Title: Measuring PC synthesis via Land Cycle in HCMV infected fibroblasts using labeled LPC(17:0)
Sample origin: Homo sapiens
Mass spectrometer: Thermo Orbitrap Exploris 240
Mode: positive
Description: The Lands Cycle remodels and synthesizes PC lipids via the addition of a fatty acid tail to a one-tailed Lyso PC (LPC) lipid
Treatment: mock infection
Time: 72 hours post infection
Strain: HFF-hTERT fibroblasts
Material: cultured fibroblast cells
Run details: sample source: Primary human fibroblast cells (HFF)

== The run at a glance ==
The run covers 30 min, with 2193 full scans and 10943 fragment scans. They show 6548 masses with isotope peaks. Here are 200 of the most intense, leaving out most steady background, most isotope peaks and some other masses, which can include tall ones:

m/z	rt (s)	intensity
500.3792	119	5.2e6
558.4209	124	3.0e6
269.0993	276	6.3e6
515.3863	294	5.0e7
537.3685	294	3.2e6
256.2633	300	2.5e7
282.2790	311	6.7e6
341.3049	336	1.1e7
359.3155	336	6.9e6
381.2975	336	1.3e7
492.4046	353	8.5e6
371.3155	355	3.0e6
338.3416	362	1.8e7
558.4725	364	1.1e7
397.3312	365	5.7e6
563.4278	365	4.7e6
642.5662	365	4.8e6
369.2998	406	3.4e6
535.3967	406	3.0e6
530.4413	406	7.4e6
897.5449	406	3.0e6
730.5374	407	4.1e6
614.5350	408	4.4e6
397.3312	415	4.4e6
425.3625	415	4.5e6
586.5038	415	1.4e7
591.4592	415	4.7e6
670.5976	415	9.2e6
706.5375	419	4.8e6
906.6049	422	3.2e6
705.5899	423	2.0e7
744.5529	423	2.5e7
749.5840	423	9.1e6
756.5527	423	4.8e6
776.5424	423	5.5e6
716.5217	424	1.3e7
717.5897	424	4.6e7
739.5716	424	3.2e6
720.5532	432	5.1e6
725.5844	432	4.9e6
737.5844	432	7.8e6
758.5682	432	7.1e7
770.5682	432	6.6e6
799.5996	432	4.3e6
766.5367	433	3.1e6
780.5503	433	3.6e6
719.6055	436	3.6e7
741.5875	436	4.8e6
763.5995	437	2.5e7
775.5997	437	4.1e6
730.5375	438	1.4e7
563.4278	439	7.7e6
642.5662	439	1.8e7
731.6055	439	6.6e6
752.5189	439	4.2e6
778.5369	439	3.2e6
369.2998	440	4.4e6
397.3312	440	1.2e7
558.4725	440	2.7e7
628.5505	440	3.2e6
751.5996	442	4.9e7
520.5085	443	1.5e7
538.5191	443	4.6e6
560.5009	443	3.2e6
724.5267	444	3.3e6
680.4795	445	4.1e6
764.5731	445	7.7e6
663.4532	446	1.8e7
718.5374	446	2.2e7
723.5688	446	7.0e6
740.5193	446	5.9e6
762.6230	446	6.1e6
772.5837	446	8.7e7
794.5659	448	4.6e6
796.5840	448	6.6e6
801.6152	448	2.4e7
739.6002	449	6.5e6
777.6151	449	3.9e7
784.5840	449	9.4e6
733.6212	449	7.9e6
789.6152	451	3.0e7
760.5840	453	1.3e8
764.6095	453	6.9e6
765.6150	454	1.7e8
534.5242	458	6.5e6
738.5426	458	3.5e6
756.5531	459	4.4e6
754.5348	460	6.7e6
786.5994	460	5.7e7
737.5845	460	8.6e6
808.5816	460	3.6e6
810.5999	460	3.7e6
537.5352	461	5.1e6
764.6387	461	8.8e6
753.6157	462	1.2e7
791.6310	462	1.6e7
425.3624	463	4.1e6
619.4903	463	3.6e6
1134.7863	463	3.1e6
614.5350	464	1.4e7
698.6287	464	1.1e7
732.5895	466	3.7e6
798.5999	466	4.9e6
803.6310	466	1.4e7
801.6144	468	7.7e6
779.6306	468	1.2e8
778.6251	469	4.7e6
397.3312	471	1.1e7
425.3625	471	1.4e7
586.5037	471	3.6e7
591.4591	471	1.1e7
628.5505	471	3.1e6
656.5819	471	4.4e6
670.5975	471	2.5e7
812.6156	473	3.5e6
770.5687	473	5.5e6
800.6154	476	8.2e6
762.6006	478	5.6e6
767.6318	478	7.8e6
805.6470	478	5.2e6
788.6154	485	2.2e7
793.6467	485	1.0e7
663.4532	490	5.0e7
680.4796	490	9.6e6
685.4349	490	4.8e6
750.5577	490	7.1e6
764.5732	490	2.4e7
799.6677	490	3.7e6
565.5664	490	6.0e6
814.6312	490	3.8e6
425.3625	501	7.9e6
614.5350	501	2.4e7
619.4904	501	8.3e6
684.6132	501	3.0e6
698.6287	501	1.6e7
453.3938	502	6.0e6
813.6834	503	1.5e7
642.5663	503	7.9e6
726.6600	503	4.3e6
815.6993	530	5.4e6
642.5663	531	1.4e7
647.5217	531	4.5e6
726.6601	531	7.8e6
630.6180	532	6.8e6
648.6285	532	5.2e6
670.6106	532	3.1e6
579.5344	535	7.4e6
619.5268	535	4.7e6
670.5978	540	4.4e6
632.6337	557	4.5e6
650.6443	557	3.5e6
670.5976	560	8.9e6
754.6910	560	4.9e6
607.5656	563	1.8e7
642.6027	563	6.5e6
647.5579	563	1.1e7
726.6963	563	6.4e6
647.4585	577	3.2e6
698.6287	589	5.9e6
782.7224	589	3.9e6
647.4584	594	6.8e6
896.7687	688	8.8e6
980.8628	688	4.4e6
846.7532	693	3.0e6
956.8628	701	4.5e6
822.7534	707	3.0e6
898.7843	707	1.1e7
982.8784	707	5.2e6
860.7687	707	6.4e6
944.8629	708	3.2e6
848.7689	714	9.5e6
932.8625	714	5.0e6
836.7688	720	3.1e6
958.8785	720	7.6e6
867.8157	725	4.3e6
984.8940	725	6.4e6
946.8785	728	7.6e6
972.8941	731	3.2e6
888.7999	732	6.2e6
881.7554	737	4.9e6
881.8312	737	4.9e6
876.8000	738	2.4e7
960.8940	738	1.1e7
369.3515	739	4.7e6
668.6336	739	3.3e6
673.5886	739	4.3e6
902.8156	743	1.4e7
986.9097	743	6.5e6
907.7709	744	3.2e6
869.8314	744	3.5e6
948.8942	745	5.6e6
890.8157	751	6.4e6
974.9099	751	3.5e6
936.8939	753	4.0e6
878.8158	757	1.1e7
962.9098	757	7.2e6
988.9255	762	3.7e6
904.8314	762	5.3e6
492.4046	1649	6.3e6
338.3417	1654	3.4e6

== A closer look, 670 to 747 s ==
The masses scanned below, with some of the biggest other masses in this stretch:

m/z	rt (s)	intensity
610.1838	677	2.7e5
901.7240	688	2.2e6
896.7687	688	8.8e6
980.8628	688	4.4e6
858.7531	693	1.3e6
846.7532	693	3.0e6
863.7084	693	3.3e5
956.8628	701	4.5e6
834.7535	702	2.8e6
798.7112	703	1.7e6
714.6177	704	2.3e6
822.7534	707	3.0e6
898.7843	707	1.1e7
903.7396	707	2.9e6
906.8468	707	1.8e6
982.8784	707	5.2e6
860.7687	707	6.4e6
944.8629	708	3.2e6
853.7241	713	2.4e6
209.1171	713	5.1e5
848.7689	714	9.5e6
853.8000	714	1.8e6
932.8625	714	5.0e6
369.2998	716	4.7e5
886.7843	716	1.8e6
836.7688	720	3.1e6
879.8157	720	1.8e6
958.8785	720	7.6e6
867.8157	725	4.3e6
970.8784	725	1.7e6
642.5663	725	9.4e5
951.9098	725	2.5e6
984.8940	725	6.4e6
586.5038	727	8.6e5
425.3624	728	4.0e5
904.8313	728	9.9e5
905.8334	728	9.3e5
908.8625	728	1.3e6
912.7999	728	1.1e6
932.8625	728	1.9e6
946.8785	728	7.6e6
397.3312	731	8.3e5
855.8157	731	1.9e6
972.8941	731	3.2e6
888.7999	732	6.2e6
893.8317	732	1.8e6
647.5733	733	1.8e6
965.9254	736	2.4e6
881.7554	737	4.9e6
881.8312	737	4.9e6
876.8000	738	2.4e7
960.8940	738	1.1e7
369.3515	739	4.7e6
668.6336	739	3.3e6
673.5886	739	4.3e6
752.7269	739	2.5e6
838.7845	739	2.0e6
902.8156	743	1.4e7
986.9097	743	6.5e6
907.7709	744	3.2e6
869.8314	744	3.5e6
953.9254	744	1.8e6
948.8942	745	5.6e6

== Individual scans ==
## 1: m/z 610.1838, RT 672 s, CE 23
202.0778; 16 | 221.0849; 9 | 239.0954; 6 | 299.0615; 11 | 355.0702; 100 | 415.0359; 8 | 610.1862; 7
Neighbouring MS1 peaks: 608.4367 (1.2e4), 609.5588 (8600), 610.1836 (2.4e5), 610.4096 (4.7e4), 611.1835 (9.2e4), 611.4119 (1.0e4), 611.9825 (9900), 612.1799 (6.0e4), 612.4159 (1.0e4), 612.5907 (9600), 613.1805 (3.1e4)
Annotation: Likely siloxane background ion. Confidence 0.95.

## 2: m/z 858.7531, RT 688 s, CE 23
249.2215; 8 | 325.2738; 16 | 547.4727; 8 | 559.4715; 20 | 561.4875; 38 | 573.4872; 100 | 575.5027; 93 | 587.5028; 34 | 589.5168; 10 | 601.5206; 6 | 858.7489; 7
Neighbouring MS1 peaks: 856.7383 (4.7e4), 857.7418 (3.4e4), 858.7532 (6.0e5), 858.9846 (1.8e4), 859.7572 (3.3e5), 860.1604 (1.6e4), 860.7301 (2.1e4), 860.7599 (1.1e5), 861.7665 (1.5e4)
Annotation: Lipid: TG 51:4 (C54H96O6, [M+NH4]+). Sum composition; the individual chains are not resolved.
Fragment ions:
  m/z 249.2215 C17H29O+
  m/z 325.2738 C20H37O3+
  m/z 547.4727 C35H63O4+
  m/z 559.4715 C36H63O4+
  m/z 561.4875 C36H65O4+
  m/z 573.4872 C37H65O4+
  m/z 575.5027 C37H67O4+
  m/z 587.5028 C38H67O4+
  m/z 589.5168 C38H69O4+
  m/z 601.5206 C39H69O4+
  m/z 858.7489 precursor

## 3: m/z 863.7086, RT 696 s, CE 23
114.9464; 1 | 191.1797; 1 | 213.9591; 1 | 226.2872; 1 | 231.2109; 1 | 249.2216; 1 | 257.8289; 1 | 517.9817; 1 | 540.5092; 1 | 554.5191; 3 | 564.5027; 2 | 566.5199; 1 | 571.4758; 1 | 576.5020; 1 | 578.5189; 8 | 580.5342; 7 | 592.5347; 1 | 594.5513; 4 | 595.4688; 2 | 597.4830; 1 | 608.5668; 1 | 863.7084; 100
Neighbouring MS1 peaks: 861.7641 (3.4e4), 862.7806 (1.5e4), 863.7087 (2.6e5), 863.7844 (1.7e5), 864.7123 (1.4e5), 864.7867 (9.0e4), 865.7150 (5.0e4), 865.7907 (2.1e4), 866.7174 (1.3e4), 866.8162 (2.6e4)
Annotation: Comes out with scan 2, and together they fit one molecule, C54H96O6, as [M+NH4]+ there and [M+Na]+ here. So this ion is probably C54H96NaO6+.

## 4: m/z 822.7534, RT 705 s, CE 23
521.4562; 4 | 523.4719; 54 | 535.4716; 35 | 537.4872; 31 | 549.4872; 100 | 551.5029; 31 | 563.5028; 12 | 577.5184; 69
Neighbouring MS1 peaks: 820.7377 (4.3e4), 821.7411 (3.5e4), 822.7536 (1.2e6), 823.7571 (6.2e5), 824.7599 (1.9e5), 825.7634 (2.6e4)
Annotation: [M+NH4]+ of TG 48:1, C51H96O6 (rule-based lipid annotation). Only the total of carbons and double bonds is known.
Fragment ions:
  m/z 521.4562 C33H61O4+
  m/z 523.4719 C33H63O4+
  m/z 535.4716 C34H63O4+
  m/z 537.4872 C34H65O4+
  m/z 549.4872 C35H65O4+
  m/z 551.5029 C35H67O4+
  m/z 563.5028 C36H67O4+
  m/z 577.5184 C37H69O4+

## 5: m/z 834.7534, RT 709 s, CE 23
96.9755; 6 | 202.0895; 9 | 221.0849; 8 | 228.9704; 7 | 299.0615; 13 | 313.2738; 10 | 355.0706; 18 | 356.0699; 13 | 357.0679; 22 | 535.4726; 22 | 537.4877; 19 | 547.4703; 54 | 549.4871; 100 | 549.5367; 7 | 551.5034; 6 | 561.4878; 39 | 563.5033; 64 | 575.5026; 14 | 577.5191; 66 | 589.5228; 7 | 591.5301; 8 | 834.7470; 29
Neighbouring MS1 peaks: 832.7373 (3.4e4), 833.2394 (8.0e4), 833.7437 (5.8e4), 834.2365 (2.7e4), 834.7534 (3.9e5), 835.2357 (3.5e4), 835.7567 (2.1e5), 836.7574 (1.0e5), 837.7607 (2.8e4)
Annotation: [M+NH4]+ of TG 49:2, C52H96O6 (rule-based lipid annotation). Sum composition; the individual chains are not resolved.
Fragment ions:
  m/z 313.2738 C19H37O3+
  m/z 535.4726 C34H63O4+
  m/z 537.4877 C34H65O4+
  m/z 547.4703 C35H63O4+
  m/z 549.4871 C35H65O4+
  m/z 551.5034 C35H67O4+
  m/z 561.4878 C36H65O4+
  m/z 563.5033 C36H67O4+
  m/z 575.5026 C37H67O4+
  m/z 577.5191 C37H69O4+
  m/z 834.7470 precursor

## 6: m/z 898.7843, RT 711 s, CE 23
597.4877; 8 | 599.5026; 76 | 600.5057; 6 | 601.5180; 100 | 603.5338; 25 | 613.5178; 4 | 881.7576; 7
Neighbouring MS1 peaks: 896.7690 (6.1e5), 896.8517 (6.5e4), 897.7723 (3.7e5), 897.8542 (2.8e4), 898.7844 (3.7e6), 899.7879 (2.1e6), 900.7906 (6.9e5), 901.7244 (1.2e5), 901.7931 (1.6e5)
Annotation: Lipid: TG 54:5 (C57H100O6, [M+NH4]+). Only the total of carbons and double bonds is known.
Fragment ions:
  m/z 597.4877 C39H65O4+
  m/z 599.5026 C39H67O4+
  m/z 601.5180 C39H69O4+
  m/z 603.5338 C39H71O4+
  m/z 613.5178 C40H69O4+
  m/z 881.7576 C57H101O6+ (NH3 lost)

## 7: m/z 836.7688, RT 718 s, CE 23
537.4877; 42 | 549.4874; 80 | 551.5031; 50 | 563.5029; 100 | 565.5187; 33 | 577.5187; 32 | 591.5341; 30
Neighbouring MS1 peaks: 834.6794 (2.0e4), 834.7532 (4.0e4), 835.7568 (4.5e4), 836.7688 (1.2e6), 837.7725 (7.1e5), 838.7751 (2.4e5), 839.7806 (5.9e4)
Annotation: [M+NH4]+ of TG 49:1, C52H98O6 (rule-based lipid annotation). Only the total of carbons and double bonds is known.
Fragment ions:
  m/z 537.4877 C34H65O4+
  m/z 549.4874 C35H65O4+
  m/z 551.5031 C35H67O4+
  m/z 563.5029 C36H67O4+
  m/z 565.5187 C36H69O4+
  m/z 577.5187 C37H69O4+
  m/z 591.5341 C38H71O4+

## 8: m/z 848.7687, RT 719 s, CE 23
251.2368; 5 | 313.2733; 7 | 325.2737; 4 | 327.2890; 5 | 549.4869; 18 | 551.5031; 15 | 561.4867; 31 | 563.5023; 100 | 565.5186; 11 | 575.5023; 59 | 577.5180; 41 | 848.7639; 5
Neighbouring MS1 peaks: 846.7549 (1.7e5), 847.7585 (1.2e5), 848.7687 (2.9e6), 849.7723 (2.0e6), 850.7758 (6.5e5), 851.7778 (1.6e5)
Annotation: Level 3: TG 50:2 | C53H98O6 | [M+NH4]+. Only the total of carbons and double bonds is known.
Fragment ions:
  m/z 251.2368 C17H31O+
  m/z 313.2733 C19H37O3+
  m/z 325.2737 C20H37O3+
  m/z 327.2890 C20H39O3+
  m/z 549.4869 C35H65O4+
  m/z 551.5031 C35H67O4+
  m/z 561.4867 C36H65O4+
  m/z 563.5023 C36H67O4+
  m/z 565.5186 C36H69O4+
  m/z 575.5023 C37H67O4+
  m/z 577.5180 C37H69O4+
  m/z 848.7639 precursor

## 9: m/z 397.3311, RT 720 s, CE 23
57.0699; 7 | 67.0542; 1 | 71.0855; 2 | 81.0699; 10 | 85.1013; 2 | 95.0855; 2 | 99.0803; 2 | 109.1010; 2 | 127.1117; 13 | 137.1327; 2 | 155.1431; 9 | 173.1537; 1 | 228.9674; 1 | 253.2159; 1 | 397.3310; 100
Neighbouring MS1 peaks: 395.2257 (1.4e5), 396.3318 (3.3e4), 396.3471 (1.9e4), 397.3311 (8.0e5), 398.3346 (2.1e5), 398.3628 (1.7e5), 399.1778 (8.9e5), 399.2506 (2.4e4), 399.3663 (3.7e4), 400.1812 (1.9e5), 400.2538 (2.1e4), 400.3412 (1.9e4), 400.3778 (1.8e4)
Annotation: Ion formula C24H45O4+; adduct and structure open. Confidence 0.99. Likely class: Fatty Acyls. Possibly formed in the source.
Fragment ions:
  m/z 57.0699 C4H9+
  m/z 67.0542 C5H7+
  m/z 71.0855 C5H11+
  m/z 81.0699 C6H9+
  m/z 85.1013 C6H13+
  m/z 95.0855 C7H11+
  m/z 99.0803 C6H11O+
  m/z 109.1010 C8H13+
  m/z 127.1117 C8H15O+
  m/z 137.1327 C10H17+
  m/z 155.1431 C10H19O+
  m/z 173.1537 C10H21O2+
  m/z 253.2159 C16H29O2+
  m/z 397.3310 precursor

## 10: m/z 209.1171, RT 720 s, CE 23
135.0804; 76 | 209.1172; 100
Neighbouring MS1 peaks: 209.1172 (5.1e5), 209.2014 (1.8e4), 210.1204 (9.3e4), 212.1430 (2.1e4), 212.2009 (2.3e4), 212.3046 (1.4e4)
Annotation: Ion formula C12H17O3+; adduct and structure open. Confidence 0.99.
Fragment ions:
  m/z 135.0804 C9H11O+ (C3H6O2 lost)
  m/z 209.1172 precursor

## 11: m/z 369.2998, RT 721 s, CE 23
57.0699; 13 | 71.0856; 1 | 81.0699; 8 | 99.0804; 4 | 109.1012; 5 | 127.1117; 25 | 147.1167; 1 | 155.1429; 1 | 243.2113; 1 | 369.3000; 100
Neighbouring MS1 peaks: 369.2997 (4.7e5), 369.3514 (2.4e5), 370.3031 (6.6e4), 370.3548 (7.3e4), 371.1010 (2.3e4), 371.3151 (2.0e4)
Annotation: Ion formula C22H41O4+; adduct and structure open. Possibly formed in the source. Confidence 1.00.
Fragment ions:
  m/z 57.0699 C4H9+
  m/z 71.0856 C5H11+
  m/z 81.0699 C6H9+
  m/z 99.0804 C6H11O+
  m/z 109.1012 C8H13+
  m/z 127.1117 C8H15O+
  m/z 147.1167 C11H15+
  m/z 155.1429 C10H19O+
  m/z 369.3000 precursor

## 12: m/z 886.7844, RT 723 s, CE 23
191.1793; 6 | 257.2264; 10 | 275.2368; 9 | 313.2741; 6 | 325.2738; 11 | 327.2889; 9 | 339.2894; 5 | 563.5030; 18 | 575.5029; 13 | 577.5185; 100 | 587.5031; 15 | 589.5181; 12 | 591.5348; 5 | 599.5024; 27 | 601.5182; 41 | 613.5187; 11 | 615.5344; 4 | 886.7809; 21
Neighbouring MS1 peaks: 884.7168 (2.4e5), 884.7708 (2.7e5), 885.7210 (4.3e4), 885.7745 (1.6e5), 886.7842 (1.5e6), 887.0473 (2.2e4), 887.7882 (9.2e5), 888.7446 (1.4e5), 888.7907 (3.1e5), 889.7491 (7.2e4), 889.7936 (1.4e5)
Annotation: triacylglycerol; TG 53:4; C56H100O6; [M+NH4]+. Only the total of carbons and double bonds is known.
Fragment ions:
  m/z 191.1793 C14H23+
  m/z 257.2264 C19H29+
  m/z 275.2368 C19H31O+
  m/z 313.2741 C19H37O3+
  m/z 325.2738 C20H37O3+
  m/z 327.2889 C20H39O3+
  m/z 339.2894 C21H39O3+
  m/z 563.5030 C36H67O4+
  m/z 575.5029 C37H67O4+
  m/z 577.5185 C37H69O4+
  m/z 587.5031 C38H67O4+
  m/z 589.5181 C38H69O4+
  m/z 591.5348 C38H71O4+
  m/z 599.5024 C39H67O4+
  m/z 601.5182 C39H69O4+
  m/z 613.5187 C40H69O4+
  m/z 615.5344 C40H71O4+
  m/z 886.7809 precursor

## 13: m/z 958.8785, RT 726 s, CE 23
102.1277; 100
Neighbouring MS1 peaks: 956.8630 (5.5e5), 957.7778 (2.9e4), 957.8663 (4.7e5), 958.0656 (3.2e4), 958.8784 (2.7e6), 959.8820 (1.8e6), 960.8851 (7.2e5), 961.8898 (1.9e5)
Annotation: Ion formula C61H116NO6+; adduct and structure open. Confidence 0.96.

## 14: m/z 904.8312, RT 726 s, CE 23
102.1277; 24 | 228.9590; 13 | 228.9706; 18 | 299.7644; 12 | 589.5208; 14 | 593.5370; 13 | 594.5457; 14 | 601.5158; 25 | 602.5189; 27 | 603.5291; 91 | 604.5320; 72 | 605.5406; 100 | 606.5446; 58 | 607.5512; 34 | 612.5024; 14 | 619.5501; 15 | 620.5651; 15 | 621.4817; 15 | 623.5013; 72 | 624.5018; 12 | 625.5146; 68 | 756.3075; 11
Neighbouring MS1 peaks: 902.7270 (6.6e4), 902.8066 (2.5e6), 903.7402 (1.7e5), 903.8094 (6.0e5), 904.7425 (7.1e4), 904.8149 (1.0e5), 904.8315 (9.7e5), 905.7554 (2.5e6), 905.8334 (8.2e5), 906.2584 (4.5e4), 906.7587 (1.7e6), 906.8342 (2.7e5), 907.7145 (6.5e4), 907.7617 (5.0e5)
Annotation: Ion formula probably C57H110NO6+.

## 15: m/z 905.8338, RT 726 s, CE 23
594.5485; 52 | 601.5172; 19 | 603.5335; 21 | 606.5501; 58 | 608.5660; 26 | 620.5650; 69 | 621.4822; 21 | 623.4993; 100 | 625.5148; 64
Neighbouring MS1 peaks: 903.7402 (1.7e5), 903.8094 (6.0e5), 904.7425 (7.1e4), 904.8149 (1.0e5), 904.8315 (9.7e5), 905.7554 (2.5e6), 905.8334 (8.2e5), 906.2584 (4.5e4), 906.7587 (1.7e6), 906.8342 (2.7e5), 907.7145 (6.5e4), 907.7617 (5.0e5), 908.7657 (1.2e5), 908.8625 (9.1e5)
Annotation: Ion formula C57H110NO6+; adduct and structure open. What was isolated is the M+1 isotope of that ion. The spectrum may be mixed.

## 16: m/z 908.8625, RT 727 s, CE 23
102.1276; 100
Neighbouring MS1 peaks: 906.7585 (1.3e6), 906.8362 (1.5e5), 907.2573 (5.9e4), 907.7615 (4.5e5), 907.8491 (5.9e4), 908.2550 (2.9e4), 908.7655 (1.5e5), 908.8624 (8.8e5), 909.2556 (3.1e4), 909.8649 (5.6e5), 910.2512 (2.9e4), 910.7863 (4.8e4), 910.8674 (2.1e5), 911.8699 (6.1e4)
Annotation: Ion formula C57H114NO6+; adduct and structure open. A better scan would help confirm this. Confidence 0.98.

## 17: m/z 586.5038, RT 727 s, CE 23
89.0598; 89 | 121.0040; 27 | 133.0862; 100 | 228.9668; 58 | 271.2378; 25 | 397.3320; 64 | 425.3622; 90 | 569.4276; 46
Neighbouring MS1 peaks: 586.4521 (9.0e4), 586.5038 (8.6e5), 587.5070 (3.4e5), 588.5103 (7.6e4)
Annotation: Ion formula probably C34H68NO6+.
Fragment ions:
  m/z 397.3320 C24H45O4+
  m/z 425.3622 C26H49O4+

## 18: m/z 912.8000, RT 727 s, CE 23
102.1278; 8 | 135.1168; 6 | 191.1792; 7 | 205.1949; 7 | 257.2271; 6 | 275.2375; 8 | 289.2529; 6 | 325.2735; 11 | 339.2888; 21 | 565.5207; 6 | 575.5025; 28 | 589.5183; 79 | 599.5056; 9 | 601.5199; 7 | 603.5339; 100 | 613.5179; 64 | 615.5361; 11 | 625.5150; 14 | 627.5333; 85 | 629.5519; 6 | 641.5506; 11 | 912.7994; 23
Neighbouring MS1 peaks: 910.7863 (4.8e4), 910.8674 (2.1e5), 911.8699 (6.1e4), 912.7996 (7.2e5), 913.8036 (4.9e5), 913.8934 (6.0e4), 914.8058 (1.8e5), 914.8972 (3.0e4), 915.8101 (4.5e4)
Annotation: triacylglycerol; TG 55:5; C58H102O6; [M+NH4]+. Only the total of carbons and double bonds is known.
Fragment ions:
  m/z 102.1278 C6H16N+
  m/z 135.1168 C10H15+
  m/z 191.1792 C14H23+
  m/z 205.1949 C15H25+
  m/z 257.2271 C19H29+
  m/z 275.2375 C19H31O+
  m/z 289.2529 C20H33O+
  m/z 325.2735 C20H37O3+
  m/z 339.2888 C21H39O3+
  m/z 565.5207 C36H69O4+
  m/z 575.5025 C37H67O4+
  m/z 589.5183 C38H69O4+
  m/z 601.5199 C39H69O4+
  m/z 603.5339 C39H71O4+
  m/z 613.5179 C40H69O4+
  m/z 615.5361 C40H71O4+
  m/z 627.5333 C41H71O4+
  m/z 629.5519 C41H73O4+
  m/z 641.5506 C42H73O4+
  m/z 912.7994 precursor

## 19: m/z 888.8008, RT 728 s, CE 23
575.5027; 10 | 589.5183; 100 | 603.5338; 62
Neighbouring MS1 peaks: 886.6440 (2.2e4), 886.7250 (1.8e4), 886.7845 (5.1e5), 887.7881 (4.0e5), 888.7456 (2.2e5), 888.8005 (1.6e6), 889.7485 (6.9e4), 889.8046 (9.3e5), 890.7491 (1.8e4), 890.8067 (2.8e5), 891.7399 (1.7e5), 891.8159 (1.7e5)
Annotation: Level 3: TG 53:3 | C56H102O6 | [M+NH4]+. Only the total of carbons and double bonds is known.
Fragment ions:
  m/z 575.5027 C37H67O4+
  m/z 589.5183 C38H69O4+
  m/z 603.5338 C39H71O4+

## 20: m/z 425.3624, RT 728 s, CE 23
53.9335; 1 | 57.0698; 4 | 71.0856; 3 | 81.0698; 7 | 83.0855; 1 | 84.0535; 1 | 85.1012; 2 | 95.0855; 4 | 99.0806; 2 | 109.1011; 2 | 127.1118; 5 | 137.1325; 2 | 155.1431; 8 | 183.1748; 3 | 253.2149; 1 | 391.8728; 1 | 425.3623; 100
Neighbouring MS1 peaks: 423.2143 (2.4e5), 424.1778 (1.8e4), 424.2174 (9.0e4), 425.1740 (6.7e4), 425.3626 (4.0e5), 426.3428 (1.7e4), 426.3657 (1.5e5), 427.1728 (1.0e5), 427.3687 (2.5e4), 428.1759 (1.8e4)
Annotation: Ion formula C26H49O4+; adduct and structure open. Possibly formed in the source. Confidence 1.00.
Fragment ions:
  m/z 57.0698 C4H9+
  m/z 71.0856 C5H11+
  m/z 81.0698 C6H9+
  m/z 83.0855 C6H11+
  m/z 85.1012 C6H13+
  m/z 95.0855 C7H11+
  m/z 99.0806 C6H11O+
  m/z 109.1011 C8H13+
  m/z 127.1118 C8H15O+
  m/z 137.1325 C10H17+
  m/z 155.1431 C10H19O+
  m/z 183.1748 C12H23O+
  m/z 425.3623 precursor

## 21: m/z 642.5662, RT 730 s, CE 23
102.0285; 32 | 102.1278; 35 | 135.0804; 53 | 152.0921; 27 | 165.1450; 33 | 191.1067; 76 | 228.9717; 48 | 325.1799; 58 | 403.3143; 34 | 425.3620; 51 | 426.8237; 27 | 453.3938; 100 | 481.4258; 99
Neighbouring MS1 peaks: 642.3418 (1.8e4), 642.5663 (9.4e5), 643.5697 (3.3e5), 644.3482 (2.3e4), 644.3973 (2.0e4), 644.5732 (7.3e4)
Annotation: Ion formula C38H76NO6+; adduct and structure open. Confidence 1.00.
Fragment ions:
  m/z 135.0804 C9H11O+
  m/z 152.0921 C5H14NO4+
  m/z 191.1067 C12H15O2+
  m/z 425.3620 C26H49O4+
  m/z 453.3938 C28H53O4+
  m/z 481.4258 C30H57O4+

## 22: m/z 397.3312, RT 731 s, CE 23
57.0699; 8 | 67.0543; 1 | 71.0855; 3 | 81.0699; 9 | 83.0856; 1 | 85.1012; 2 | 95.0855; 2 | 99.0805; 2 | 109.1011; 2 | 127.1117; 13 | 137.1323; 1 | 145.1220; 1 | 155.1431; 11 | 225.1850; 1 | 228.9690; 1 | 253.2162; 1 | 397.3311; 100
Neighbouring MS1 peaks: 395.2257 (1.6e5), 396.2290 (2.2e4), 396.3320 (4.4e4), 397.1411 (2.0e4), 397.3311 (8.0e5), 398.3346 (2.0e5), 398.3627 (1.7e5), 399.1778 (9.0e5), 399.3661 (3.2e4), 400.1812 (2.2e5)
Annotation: Ion formula C24H45O4+; adduct and structure open. Possibly formed in the source. Confidence 0.99.
Fragment ions:
  m/z 57.0699 C4H9+
  m/z 67.0543 C5H7+
  m/z 71.0855 C5H11+
  m/z 81.0699 C6H9+
  m/z 83.0856 C6H11+
  m/z 85.1012 C6H13+
  m/z 95.0855 C7H11+
  m/z 99.0805 C6H11O+
  m/z 109.1011 C8H13+
  m/z 127.1117 C8H15O+
  m/z 137.1323 C10H17+
  m/z 145.1220 C8H17O2+
  m/z 155.1431 C10H19O+
  m/z 225.1850 C14H25O2+
  m/z 253.2162 C16H29O2+
  m/z 397.3311 precursor

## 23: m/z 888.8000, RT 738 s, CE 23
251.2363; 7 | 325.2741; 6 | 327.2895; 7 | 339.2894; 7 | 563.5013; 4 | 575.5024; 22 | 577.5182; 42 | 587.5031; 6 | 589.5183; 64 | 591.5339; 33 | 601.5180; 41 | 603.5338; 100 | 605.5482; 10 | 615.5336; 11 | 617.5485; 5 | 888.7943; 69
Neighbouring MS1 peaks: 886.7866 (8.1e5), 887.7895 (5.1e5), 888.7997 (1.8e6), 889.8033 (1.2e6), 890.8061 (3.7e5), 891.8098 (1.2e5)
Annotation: Lipid: TG 53:3 (C56H102O6, [M+NH4]+).
Fragment ions:
  m/z 251.2363 C17H31O+
  m/z 325.2741 C20H37O3+
  m/z 327.2895 C20H39O3+
  m/z 339.2894 C21H39O3+
  m/z 563.5013 C36H67O4+
  m/z 575.5024 C37H67O4+
  m/z 577.5182 C37H69O4+
  m/z 587.5031 C38H67O4+
  m/z 589.5183 C38H69O4+
  m/z 591.5339 C38H71O4+
  m/z 601.5180 C39H69O4+
  m/z 603.5338 C39H71O4+
  m/z 605.5482 C39H73O4+
  m/z 615.5336 C40H71O4+
  m/z 617.5485 C40H73O4+
  m/z 888.7943 precursor

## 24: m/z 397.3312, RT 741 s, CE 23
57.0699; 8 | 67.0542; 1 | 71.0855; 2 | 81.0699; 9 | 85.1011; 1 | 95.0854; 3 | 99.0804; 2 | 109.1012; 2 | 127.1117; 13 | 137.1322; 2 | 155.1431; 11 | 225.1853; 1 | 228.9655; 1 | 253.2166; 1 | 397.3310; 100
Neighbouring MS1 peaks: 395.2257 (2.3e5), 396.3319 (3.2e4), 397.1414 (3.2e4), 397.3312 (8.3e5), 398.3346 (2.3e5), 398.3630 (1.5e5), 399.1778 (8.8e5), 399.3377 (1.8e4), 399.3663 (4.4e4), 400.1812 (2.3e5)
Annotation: Ion formula C24H45O4+; adduct and structure open. Confidence 0.99. Likely class: Fatty Acyls. Possibly formed in the source.
Fragment ions:
  m/z 57.0699 C4H9+
  m/z 67.0542 C5H7+
  m/z 71.0855 C5H11+
  m/z 81.0699 C6H9+
  m/z 85.1011 C6H13+
  m/z 95.0854 C7H11+
  m/z 99.0804 C6H11O+
  m/z 109.1012 C8H13+
  m/z 127.1117 C8H15O+
  m/z 137.1322 C10H17+
  m/z 155.1431 C10H19O+
  m/z 225.1853 C14H25O2+
  m/z 253.2166 C16H29O2+
  m/z 397.3310 precursor

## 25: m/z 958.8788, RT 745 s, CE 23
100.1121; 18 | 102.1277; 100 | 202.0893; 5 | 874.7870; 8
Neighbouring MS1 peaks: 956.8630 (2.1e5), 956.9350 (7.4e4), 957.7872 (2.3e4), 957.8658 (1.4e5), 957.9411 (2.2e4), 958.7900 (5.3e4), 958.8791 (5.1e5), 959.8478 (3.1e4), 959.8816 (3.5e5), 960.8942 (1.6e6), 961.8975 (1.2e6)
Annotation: Ion formula C61H116NO6+; adduct and structure open. Confidence 0.94.
Fragment ions:
  m/z 874.7870 C55H104NO6+ (C6H12 lost)

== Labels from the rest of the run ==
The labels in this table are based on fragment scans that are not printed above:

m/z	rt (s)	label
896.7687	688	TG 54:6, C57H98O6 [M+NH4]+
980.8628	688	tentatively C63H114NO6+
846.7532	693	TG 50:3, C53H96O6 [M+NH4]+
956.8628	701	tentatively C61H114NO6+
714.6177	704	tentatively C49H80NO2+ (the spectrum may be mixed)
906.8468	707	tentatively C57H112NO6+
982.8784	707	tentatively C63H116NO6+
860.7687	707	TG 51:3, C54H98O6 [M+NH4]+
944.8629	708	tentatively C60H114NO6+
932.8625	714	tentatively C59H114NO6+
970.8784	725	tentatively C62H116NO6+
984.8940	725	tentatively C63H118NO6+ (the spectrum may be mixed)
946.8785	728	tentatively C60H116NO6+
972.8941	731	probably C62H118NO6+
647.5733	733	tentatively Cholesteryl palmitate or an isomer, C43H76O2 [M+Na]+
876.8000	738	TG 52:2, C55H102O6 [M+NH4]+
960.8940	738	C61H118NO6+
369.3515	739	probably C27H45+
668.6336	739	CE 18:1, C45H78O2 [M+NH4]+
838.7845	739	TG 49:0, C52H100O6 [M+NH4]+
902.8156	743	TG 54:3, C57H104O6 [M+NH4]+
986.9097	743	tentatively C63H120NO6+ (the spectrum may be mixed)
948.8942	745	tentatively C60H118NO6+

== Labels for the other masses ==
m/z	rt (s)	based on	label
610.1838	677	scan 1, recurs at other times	probably a siloxane background ion (perhaps background, or a peak's tail)
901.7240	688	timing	probably [M+Na]+ of the molecule that gives 896.7687 (TG 54:6)
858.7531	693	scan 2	TG 51:4, C54H96O6 [M+NH4]+
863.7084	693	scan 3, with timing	probably [M+Na]+ of the molecule that gives 858.7531 (TG 51:4)
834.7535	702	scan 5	TG 49:2, C52H96O6 [M+NH4]+
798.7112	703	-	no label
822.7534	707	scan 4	TG 48:1, C51H96O6 [M+NH4]+
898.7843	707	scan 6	TG 54:5, C57H100O6 [M+NH4]+
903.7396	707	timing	probably [M+Na]+ of the molecule that gives 898.7843 (TG 54:5)
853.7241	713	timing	probably [M+Na]+ of the molecule that gives 848.7689 (TG 50:2)
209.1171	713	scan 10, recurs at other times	C12H17O3+ (perhaps background, or a peak's tail)
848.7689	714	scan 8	TG 50:2, C53H98O6 [M+NH4]+
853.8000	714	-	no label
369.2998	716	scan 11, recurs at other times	C22H41O4+ (perhaps background, or a peak's tail)
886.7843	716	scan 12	TG 53:4, C56H100O6 [M+NH4]+
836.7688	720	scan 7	TG 49:1, C52H98O6 [M+NH4]+
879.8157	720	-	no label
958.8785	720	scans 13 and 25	C61H116NO6+
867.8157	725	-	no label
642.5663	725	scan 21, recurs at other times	C38H76NO6+ (perhaps background, or a peak's tail)
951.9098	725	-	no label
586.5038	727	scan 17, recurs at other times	tentatively C34H68NO6+ (perhaps background, or a peak's tail)
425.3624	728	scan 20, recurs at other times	C26H49O4+ (perhaps background, or a peak's tail)
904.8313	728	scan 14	tentatively C57H110NO6+
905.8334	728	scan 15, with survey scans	probably an isotope peak of 904.8313
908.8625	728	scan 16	probably C57H114NO6+
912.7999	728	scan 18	TG 55:5, C58H102O6 [M+NH4]+
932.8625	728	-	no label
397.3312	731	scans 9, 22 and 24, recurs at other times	C24H45O4+ (perhaps background, or a peak's tail)
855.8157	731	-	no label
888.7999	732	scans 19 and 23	TG 53:3, C56H102O6 [M+NH4]+
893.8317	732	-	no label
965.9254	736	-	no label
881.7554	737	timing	probably [M+Na]+ of the molecule that gives 876.8000 (TG 52:2)
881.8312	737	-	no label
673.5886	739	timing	probably [M+Na]+ of the molecule that gives 668.6336 (CE 18:1)
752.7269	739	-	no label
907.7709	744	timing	probably [M+Na]+ of the molecule that gives 902.8156 (TG 54:3)
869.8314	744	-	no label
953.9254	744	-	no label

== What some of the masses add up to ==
- At 688 s, 2 masses probably come from one molecule, TG 54:6 (C57H98O6): 896.7687 [M+NH4]+ and 901.7240 [M+Na]+.
- At 693 s, 2 masses probably come from one molecule, TG 51:4 (C54H96O6): 858.7531 [M+NH4]+ and 863.7084 [M+Na]+.
- At 707 s, 2 masses probably come from one molecule, TG 54:5 (C57H100O6): 898.7843 [M+NH4]+ and 903.7396 [M+Na]+.
- At 714 s, 2 masses probably come from one molecule, TG 50:2 (C53H98O6): 848.7689 [M+NH4]+ and 853.7241 [M+Na]+.
- At 738 s, 2 masses probably come from one molecule, TG 52:2 (C55H102O6): 876.8000 [M+NH4]+ and 881.7554 [M+Na]+.
- At 739 s, 2 masses probably come from one molecule, CE 18:1 (C45H78O2): 668.6336 [M+NH4]+ and 673.5886 [M+Na]+.
- At 743 s, 2 masses probably come from one molecule, TG 54:3 (C57H104O6): 902.8156 [M+NH4]+ and 907.7709 [M+Na]+.